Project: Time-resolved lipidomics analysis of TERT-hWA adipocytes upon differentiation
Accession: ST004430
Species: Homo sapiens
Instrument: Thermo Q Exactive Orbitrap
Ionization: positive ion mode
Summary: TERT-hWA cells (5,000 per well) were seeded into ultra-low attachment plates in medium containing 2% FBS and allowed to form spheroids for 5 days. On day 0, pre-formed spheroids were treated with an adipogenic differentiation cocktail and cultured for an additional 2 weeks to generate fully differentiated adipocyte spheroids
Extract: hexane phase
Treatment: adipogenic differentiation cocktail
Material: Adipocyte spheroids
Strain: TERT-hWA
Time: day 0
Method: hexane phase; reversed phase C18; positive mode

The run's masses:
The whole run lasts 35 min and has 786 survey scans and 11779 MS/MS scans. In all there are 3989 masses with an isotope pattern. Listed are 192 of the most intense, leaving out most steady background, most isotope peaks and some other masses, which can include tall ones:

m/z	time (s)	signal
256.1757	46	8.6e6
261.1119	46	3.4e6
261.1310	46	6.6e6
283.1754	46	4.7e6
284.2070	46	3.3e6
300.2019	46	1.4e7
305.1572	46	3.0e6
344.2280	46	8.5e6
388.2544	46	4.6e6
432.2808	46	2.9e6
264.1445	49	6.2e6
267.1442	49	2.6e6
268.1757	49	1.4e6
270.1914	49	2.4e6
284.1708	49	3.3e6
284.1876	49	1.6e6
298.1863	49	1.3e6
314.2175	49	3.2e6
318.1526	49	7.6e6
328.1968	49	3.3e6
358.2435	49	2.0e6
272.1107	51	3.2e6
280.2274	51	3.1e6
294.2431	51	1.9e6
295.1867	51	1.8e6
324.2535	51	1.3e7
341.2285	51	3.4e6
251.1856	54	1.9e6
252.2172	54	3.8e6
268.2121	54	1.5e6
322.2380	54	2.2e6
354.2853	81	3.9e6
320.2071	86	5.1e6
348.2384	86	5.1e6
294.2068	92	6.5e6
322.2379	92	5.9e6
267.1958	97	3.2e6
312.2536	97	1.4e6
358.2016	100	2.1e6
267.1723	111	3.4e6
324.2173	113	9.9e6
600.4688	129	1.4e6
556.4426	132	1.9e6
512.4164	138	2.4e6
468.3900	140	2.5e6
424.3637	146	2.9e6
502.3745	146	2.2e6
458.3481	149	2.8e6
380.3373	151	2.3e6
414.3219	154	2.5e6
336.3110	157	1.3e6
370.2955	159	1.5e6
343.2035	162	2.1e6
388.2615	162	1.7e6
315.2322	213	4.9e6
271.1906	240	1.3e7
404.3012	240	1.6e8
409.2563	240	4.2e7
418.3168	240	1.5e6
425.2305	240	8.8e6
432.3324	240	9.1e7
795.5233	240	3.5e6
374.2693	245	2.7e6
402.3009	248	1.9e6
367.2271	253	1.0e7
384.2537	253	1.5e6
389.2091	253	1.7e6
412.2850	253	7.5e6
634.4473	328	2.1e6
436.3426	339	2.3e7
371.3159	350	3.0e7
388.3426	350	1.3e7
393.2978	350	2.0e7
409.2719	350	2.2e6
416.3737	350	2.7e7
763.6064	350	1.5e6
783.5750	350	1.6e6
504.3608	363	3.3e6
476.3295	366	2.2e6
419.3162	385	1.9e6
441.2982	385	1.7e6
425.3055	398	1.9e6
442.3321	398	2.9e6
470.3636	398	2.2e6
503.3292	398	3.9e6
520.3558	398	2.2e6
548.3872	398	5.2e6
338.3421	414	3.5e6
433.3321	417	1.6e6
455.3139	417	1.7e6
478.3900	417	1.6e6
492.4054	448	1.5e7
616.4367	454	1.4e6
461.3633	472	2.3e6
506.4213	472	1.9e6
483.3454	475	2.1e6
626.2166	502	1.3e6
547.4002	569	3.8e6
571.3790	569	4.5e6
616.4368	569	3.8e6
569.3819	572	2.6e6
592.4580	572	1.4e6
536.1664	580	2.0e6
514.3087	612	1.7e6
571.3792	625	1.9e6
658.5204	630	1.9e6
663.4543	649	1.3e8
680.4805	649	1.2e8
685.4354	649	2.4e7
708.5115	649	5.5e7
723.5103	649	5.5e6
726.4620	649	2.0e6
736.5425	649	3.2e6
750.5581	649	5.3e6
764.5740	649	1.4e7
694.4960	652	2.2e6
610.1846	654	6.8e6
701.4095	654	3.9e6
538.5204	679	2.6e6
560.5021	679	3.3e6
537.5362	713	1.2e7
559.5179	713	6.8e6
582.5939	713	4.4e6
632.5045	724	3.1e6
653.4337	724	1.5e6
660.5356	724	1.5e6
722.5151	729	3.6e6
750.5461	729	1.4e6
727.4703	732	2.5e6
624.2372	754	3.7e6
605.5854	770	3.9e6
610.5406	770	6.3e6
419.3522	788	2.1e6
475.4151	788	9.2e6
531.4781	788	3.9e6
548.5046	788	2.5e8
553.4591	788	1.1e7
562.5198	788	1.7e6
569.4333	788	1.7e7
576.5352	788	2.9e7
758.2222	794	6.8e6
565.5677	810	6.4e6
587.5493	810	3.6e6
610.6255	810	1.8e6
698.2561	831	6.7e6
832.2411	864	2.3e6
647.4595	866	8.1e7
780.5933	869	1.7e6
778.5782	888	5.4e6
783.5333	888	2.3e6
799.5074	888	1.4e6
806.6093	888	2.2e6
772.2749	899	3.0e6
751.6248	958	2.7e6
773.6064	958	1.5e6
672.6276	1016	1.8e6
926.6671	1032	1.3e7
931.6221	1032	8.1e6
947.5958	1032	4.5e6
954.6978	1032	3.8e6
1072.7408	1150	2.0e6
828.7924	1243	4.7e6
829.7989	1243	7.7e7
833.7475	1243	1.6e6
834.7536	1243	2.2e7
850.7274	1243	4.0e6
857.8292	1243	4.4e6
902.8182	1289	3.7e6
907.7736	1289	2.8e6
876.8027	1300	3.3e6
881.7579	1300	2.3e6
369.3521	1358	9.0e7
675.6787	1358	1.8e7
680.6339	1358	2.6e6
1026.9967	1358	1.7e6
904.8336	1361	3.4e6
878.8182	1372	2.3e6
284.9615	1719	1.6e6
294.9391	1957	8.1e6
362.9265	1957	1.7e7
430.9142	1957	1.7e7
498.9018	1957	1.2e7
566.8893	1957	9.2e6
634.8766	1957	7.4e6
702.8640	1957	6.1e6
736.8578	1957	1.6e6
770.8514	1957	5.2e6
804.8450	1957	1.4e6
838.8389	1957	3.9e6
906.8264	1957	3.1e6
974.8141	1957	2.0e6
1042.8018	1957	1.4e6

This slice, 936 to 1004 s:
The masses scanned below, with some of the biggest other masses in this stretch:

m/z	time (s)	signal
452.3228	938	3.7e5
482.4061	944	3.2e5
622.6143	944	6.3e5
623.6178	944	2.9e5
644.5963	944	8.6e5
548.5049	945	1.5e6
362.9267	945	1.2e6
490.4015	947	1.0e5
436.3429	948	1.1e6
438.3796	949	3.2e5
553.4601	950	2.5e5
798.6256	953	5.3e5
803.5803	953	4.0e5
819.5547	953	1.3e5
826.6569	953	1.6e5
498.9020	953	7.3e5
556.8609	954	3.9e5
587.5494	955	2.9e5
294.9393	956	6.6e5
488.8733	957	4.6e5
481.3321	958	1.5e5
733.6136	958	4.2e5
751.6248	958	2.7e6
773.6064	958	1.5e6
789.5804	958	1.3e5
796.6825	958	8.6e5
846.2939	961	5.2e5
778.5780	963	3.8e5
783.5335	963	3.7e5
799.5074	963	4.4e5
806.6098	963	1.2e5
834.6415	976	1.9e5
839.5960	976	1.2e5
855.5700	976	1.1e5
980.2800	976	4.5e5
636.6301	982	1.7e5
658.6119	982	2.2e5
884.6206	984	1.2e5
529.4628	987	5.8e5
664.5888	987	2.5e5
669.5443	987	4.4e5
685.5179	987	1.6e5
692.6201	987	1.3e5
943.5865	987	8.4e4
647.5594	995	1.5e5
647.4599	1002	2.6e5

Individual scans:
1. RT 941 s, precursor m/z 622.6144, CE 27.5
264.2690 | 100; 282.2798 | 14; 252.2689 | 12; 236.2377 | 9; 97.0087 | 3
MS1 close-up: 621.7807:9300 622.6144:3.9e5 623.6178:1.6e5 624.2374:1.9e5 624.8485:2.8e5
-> Lipid: Cer 18:1;O2/22:0 (C40H79NO3, [M+H]+).
Peak assignments: 282.2798 C18H36NO+ | 264.2690 C18H34N+ | 252.2689 C17H34N+ | 236.2377 C16H30N+

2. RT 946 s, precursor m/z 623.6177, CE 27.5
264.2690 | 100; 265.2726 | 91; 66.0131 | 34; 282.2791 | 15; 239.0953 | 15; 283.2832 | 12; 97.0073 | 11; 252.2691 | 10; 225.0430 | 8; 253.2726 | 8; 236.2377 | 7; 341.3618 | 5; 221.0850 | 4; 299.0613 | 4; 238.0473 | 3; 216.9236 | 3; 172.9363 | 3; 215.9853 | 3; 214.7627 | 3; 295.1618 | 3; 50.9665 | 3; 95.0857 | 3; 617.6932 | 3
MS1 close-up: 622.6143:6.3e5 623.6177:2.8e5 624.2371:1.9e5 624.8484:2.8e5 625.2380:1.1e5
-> Composition C40H80NO3+; not identified further. The selected precursor is its M+1 isotope peak.

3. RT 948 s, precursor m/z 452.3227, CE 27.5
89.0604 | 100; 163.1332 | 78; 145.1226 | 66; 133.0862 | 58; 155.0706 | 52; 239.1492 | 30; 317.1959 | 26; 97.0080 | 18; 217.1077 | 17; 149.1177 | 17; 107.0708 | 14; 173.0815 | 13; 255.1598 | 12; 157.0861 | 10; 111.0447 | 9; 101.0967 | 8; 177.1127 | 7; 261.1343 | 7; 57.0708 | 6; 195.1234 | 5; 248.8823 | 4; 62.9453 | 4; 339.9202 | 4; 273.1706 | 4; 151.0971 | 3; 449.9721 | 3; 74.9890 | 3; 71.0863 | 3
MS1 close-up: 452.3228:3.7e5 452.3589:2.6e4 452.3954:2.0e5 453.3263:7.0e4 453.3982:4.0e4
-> [M+NH4]+ of C22H42O8, probably Bis[2-(2-butoxyethoxy)ethyl] hexandioate, CCCCOCCOCCOC(=O)CCCCC(=O)OCCOCCOCCCC. Confidence 0.72.
Chance of each structure for C22H42O8 [M+NH4]+: Bis[2-(2-butoxyethoxy)ethyl] hexandioate, CCCCOCCOCCOC(=O)CCCCC(=O)OCCOCCOCCCC, p=72% | none of these, p=28%
Peak assignments: 239.1492 C10H23O6+ | 217.1077 C10H17O5+ | 195.1234 C8H19O5+ | 177.1127 C8H17O4+ | 173.0815 C8H13O4+ | 163.1332 C8H19O3+ (*OCCOCCOCCCC) | 157.0861 C8H13O3+ | 155.0706 C8H11O3+ | 149.1177 C7H17O3+ | 145.1226 C8H17O2+ (*CCOCCOCCCC) | 133.0862 C6H13O3+ | 111.0447 C6H7O2+ | 107.0708 C4H11O3+ | 101.0967 C6H13O+ (*CCOCCCC) | 89.0604 C4H9O2+ | 57.0708 C4H9+ (*CCCC)

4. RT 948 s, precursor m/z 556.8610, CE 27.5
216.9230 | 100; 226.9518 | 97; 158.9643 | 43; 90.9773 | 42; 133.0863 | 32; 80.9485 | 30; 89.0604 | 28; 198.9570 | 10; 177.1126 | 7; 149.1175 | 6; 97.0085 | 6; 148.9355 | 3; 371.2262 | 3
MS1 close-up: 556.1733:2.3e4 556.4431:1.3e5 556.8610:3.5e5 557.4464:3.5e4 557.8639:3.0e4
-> Reads as inorganic or metal-containing ion. Confidence 0.80.

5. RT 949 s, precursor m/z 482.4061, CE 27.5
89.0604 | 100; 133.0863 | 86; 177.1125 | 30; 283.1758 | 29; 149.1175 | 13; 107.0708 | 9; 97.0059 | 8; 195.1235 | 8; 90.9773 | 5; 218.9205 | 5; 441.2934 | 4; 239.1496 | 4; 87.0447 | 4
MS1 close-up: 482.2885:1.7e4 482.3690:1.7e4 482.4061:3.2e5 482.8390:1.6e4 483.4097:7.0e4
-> Likely formula C25H52O7 ([M+NH4]+, ion C25H56NO7+). Confidence 0.90. Class: Organooxygen compounds.
Chance of each structure for C25H52O7 [M+NH4]+: CCCCCCCCCCCCCOCCOCCOCCOCCOCCOCCO, p=27% | CCCCCCCCCCCC(C)OCCOCCOCCOCCOCCOCCO (in silico), p=8% | none of these, p=65%
Peak assignments: 283.1758 C12H27O7+ | 239.1496 C10H23O6+ | 195.1235 C8H19O5+ | 149.1175 C7H17O3+ | 107.0708 C4H11O3+

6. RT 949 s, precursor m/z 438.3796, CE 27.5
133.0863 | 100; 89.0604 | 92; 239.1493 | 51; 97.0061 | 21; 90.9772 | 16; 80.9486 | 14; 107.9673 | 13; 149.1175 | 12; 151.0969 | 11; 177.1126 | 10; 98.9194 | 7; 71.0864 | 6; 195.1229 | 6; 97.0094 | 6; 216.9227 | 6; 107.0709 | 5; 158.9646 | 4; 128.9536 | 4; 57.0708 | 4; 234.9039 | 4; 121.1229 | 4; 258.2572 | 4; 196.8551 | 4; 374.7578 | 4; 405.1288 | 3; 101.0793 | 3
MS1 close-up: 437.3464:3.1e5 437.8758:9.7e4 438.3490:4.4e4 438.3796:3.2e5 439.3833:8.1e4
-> Likely formula C23H48O6 ([M+NH4]+, ion C23H52NO6+). Confidence 0.90. Class: Organooxygen compounds.
Peak assignments: 239.1493 C10H23O6+ | 195.1229 C8H19O5+ | 151.0969 C6H15O4+ | 149.1175 C7H17O3+ | 107.0709 C4H11O3+ | 71.0864 C5H11+ | 57.0708 C4H9+

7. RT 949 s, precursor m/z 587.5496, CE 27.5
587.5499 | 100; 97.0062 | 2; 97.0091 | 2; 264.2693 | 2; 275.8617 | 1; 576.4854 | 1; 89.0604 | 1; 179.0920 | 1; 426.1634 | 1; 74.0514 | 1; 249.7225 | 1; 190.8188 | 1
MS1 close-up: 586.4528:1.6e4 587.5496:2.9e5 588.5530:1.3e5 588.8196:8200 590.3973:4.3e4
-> Composition C36H72N2NaO2+; not identified further. Another ion of the same compound would help confirm this.

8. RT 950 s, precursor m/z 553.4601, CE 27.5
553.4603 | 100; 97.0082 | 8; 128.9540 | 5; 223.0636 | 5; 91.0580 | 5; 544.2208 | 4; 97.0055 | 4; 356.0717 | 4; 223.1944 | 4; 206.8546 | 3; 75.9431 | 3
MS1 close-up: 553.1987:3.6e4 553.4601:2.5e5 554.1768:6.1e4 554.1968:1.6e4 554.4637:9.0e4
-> Composition C35H62NaO3+; not identified further. Another ion of the same compound would help confirm this.

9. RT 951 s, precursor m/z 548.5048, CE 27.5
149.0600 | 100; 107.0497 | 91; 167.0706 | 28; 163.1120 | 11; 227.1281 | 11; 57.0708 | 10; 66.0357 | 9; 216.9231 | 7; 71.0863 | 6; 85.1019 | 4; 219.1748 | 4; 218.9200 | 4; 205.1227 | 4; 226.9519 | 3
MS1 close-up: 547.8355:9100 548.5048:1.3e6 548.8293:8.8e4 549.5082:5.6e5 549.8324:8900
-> Likely Irganox 1076, CCCCCCCCCCCCCCCCCCOC(=O)CCc1cc(C(C)(C)C)c(O)c(C(C)(C)C)c1 or a close isomer (C35H62O3, [M+NH4]+). Confidence 0.83. Class: Fatty Acyls.
Peak assignments: 219.1748 C15H23O+ | 167.0706 C9H11O3+ | 163.1120 C11H15O+ | 149.0600 C9H9O2+ | 107.0497 C7H7O+ | 85.1019 C6H13+ | 71.0863 C5H11+ | 57.0708 C4H9+

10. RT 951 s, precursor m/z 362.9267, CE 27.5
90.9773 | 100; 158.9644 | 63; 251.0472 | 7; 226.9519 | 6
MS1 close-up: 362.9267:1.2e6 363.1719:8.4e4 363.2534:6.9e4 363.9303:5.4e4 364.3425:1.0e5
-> Reads as salt cluster ion. Confidence 0.94.

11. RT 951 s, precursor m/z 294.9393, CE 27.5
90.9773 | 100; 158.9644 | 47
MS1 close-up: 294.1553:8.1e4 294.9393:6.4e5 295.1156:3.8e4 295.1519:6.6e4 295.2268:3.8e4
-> Reads as salt cluster ion. Confidence 0.80.

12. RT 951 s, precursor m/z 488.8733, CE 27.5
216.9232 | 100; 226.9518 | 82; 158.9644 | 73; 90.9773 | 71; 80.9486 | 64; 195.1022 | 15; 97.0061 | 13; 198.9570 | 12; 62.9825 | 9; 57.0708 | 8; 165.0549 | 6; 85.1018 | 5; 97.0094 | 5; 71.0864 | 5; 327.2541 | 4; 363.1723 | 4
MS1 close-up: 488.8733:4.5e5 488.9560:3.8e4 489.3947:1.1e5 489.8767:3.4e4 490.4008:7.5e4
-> Reads as inorganic or metal-containing ion. Confidence 0.80.

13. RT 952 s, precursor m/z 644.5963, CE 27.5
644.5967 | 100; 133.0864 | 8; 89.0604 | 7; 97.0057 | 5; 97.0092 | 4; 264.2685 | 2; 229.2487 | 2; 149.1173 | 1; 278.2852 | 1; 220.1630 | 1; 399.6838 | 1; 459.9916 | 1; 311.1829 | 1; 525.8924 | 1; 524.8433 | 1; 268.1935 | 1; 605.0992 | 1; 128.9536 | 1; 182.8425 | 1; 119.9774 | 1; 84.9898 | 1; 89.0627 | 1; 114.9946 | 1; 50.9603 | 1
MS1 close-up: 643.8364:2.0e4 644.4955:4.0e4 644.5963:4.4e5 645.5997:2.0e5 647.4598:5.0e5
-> Elutes with scan 1, and the two masses fit one molecule, C40H79NO3, as [M+H]+ there and [M+Na]+ here. A weak lead: Cer 40:1;O2, C40H79NO3, [M+Na]+. Another ion of the same compound would help confirm this. Confidence 0.51.
Peak assignments: 644.5967 C40H79NNaO3+ precursor | 278.2852 C19H36N+ | 264.2685 C18H34N+ | 149.1173 C7H17O3+ | 84.9898 CH2NaO3+

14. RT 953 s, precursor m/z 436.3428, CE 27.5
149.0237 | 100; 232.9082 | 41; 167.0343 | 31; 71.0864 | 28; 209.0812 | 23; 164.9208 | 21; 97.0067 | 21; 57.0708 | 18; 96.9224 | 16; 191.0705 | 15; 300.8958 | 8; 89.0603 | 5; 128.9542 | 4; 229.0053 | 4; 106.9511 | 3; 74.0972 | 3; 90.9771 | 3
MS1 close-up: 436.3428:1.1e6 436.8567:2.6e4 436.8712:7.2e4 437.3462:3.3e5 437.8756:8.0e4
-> [M+NH4]+ of C26H42O4; a weak lead is Diisononyl phthalate, CC(C)CCCCCCOC(=O)c1ccccc1C(=O)OCCCCCCC(C)C or something close to it. Confidence 0.67. Class: Benzene and substituted derivatives.
Chance of each structure for C26H42O4 [M+NH4]+: Diisononyl phthalate, CC(C)CCCCCCOC(=O)c1ccccc1C(=O)OCCCCCCC(C)C, p=27% | 3-O-pentadecyl 1-O-propyl benzene-1,3-dicarboxylate, CCCCCCCCCCCCCCCOC(=O)c1cccc(C(=O)OCCC)c1, p=3% | Dinonyl phthalate, CCCCCCCCCOC(=O)c1ccccc1C(=O)OCCCCCCCCC, p=3% | Octyl decyl phthalate, CCCCCCCCCCOC(=O)c1ccccc1C(=O)OCCCCCCCC, p=3% | none of these, p=64%
Peak assignments: 209.0812 C11H13O4+ | 191.0705 C11H11O3+ | 167.0343 C8H7O4+ | 149.0237 C8H5O3+ | 71.0864 C5H11+ | 57.0708 C4H9+

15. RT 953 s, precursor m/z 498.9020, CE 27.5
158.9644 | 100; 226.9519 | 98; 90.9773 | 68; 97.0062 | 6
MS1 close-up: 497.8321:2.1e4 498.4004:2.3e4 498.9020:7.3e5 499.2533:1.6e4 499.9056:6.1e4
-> Reads as salt cluster ion. Confidence 0.96.

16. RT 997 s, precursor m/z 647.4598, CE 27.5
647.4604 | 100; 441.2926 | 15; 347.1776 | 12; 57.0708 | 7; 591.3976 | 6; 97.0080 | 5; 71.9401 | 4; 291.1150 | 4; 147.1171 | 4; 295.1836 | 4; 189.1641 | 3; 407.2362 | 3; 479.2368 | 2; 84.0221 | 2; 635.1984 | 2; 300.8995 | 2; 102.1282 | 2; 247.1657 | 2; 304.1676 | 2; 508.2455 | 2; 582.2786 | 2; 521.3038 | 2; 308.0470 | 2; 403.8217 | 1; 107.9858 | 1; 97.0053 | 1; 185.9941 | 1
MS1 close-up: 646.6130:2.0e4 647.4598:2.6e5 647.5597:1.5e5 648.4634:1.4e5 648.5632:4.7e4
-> [M+H]+ of C42H63O3P; a weak lead is Irgafos 168, CC(C)(C)c1ccc(OP(Oc2ccc(C(C)(C)C)cc2C(C)(C)C)Oc2ccc(C(C)(C)C)cc2C(C)(C)C)c(C(C)(C)C)c1 or something close to it. Confidence 0.52. Class: Benzene and substituted derivatives.
Chance of each structure for C42H63O3P [M+H]+: Irgafos 168, CC(C)(C)c1ccc(OP(Oc2ccc(C(C)(C)C)cc2C(C)(C)C)Oc2ccc(C(C)(C)C)cc2C(C)(C)C)c(C(C)(C)C)c1, p=26% | tris(3,5-ditert-butylphenyl) phosphite, CC(C)(C)c1cc(OP(Oc2cc(C(C)(C)C)cc(C(C)(C)C)c2)Oc2cc(C(C)(C)C)cc(C(C)(C)C)c2)cc(C(C)(C)C)c1, p=4% | none of these, p=70%
Peak assignments: 647.4604 C42H64O3P+ precursor | 591.3976 C38H56O3P+ loss of C4H8 | 347.1776 C20H28O3P+ | 291.1150 C16H20O3P+ | 189.1641 C14H21+ | 147.1171 C11H15+ | 97.0053 CH6O3P+ | 57.0708 C4H9+

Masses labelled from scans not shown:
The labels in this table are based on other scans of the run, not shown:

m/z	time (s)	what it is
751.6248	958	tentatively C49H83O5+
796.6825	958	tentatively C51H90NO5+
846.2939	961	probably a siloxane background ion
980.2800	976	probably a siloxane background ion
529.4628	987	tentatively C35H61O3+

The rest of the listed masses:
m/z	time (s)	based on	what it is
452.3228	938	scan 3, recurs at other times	likely Bis[2-(2-butoxyethoxy)ethyl] hexandioate, C22H42O8 [M+NH4]+, usually a lab contaminant (perhaps background, or a peak's tail)
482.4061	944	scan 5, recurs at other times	probably C25H52O7 [M+NH4]+ (perhaps background, or a peak's tail)
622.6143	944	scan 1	Cer 18:1;O2/22:0, C40H79NO3 [M+H]+
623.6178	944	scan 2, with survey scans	probably an isotope peak of 622.6143
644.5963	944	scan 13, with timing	probably [M+Na]+ of the molecule that gives 622.6143 (Cer 18:1;O2/22:0)
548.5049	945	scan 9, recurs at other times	likely Irganox 1076 or an isomer, C35H62O3 [M+NH4]+, usually a lab contaminant (perhaps background, or a peak's tail)
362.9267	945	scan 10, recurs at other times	probably a salt cluster ion (perhaps background, or a peak's tail)
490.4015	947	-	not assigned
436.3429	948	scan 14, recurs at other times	tentatively Diisononyl phthalate or an isomer, C26H42O4 [M+NH4]+, usually a lab contaminant (perhaps background, or a peak's tail)
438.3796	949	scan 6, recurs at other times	probably C23H48O6 [M+NH4]+ (perhaps background, or a peak's tail)
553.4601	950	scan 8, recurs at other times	probably C35H62NaO3+ (perhaps background, or a peak's tail)
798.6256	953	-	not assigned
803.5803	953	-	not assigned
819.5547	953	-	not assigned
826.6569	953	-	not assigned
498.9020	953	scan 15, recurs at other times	probably a salt cluster ion (perhaps background, or a peak's tail)
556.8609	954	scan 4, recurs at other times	probably an inorganic or metal-containing ion (perhaps background, or a peak's tail)
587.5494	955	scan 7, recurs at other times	probably C36H72N2NaO2+ (perhaps background, or a peak's tail)
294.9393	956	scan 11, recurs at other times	probably a salt cluster ion (perhaps background, or a peak's tail)
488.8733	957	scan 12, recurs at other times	probably an inorganic or metal-containing ion (perhaps background, or a peak's tail)
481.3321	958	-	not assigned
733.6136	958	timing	probably [M+H-H2O]+ of the molecule that gives 751.6248 (tentatively C49H82O5)
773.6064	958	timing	probably [M+Na]+ of the molecule that gives 751.6248 (tentatively C49H82O5)
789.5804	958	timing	probably [M+K]+ of the molecule that gives 751.6248 (tentatively C49H82O5)
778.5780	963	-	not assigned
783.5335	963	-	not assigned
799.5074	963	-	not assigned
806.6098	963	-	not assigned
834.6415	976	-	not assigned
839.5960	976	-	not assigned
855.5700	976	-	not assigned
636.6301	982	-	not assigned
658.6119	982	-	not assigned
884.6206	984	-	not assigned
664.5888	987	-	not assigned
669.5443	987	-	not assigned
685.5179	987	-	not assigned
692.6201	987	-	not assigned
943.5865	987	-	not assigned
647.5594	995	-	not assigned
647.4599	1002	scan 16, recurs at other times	tentatively Irgafos 168 or an isomer, C42H63O3P [M+H]+, usually a lab contaminant (perhaps background, or a peak's tail)

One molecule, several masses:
- At 944 s, 2 masses probably come from one molecule, Cer 18:1;O2/22:0 (C40H79NO3): 622.6143 [M+H]+ and 644.5963 [M+Na]+.
- At 958 s, 4 masses probably come from one molecule, C49H82O5: 751.6248 [M+H]+, 773.6064 [M+Na]+, 789.5804 [M+K]+ and 733.6136 [M+H-H2O]+.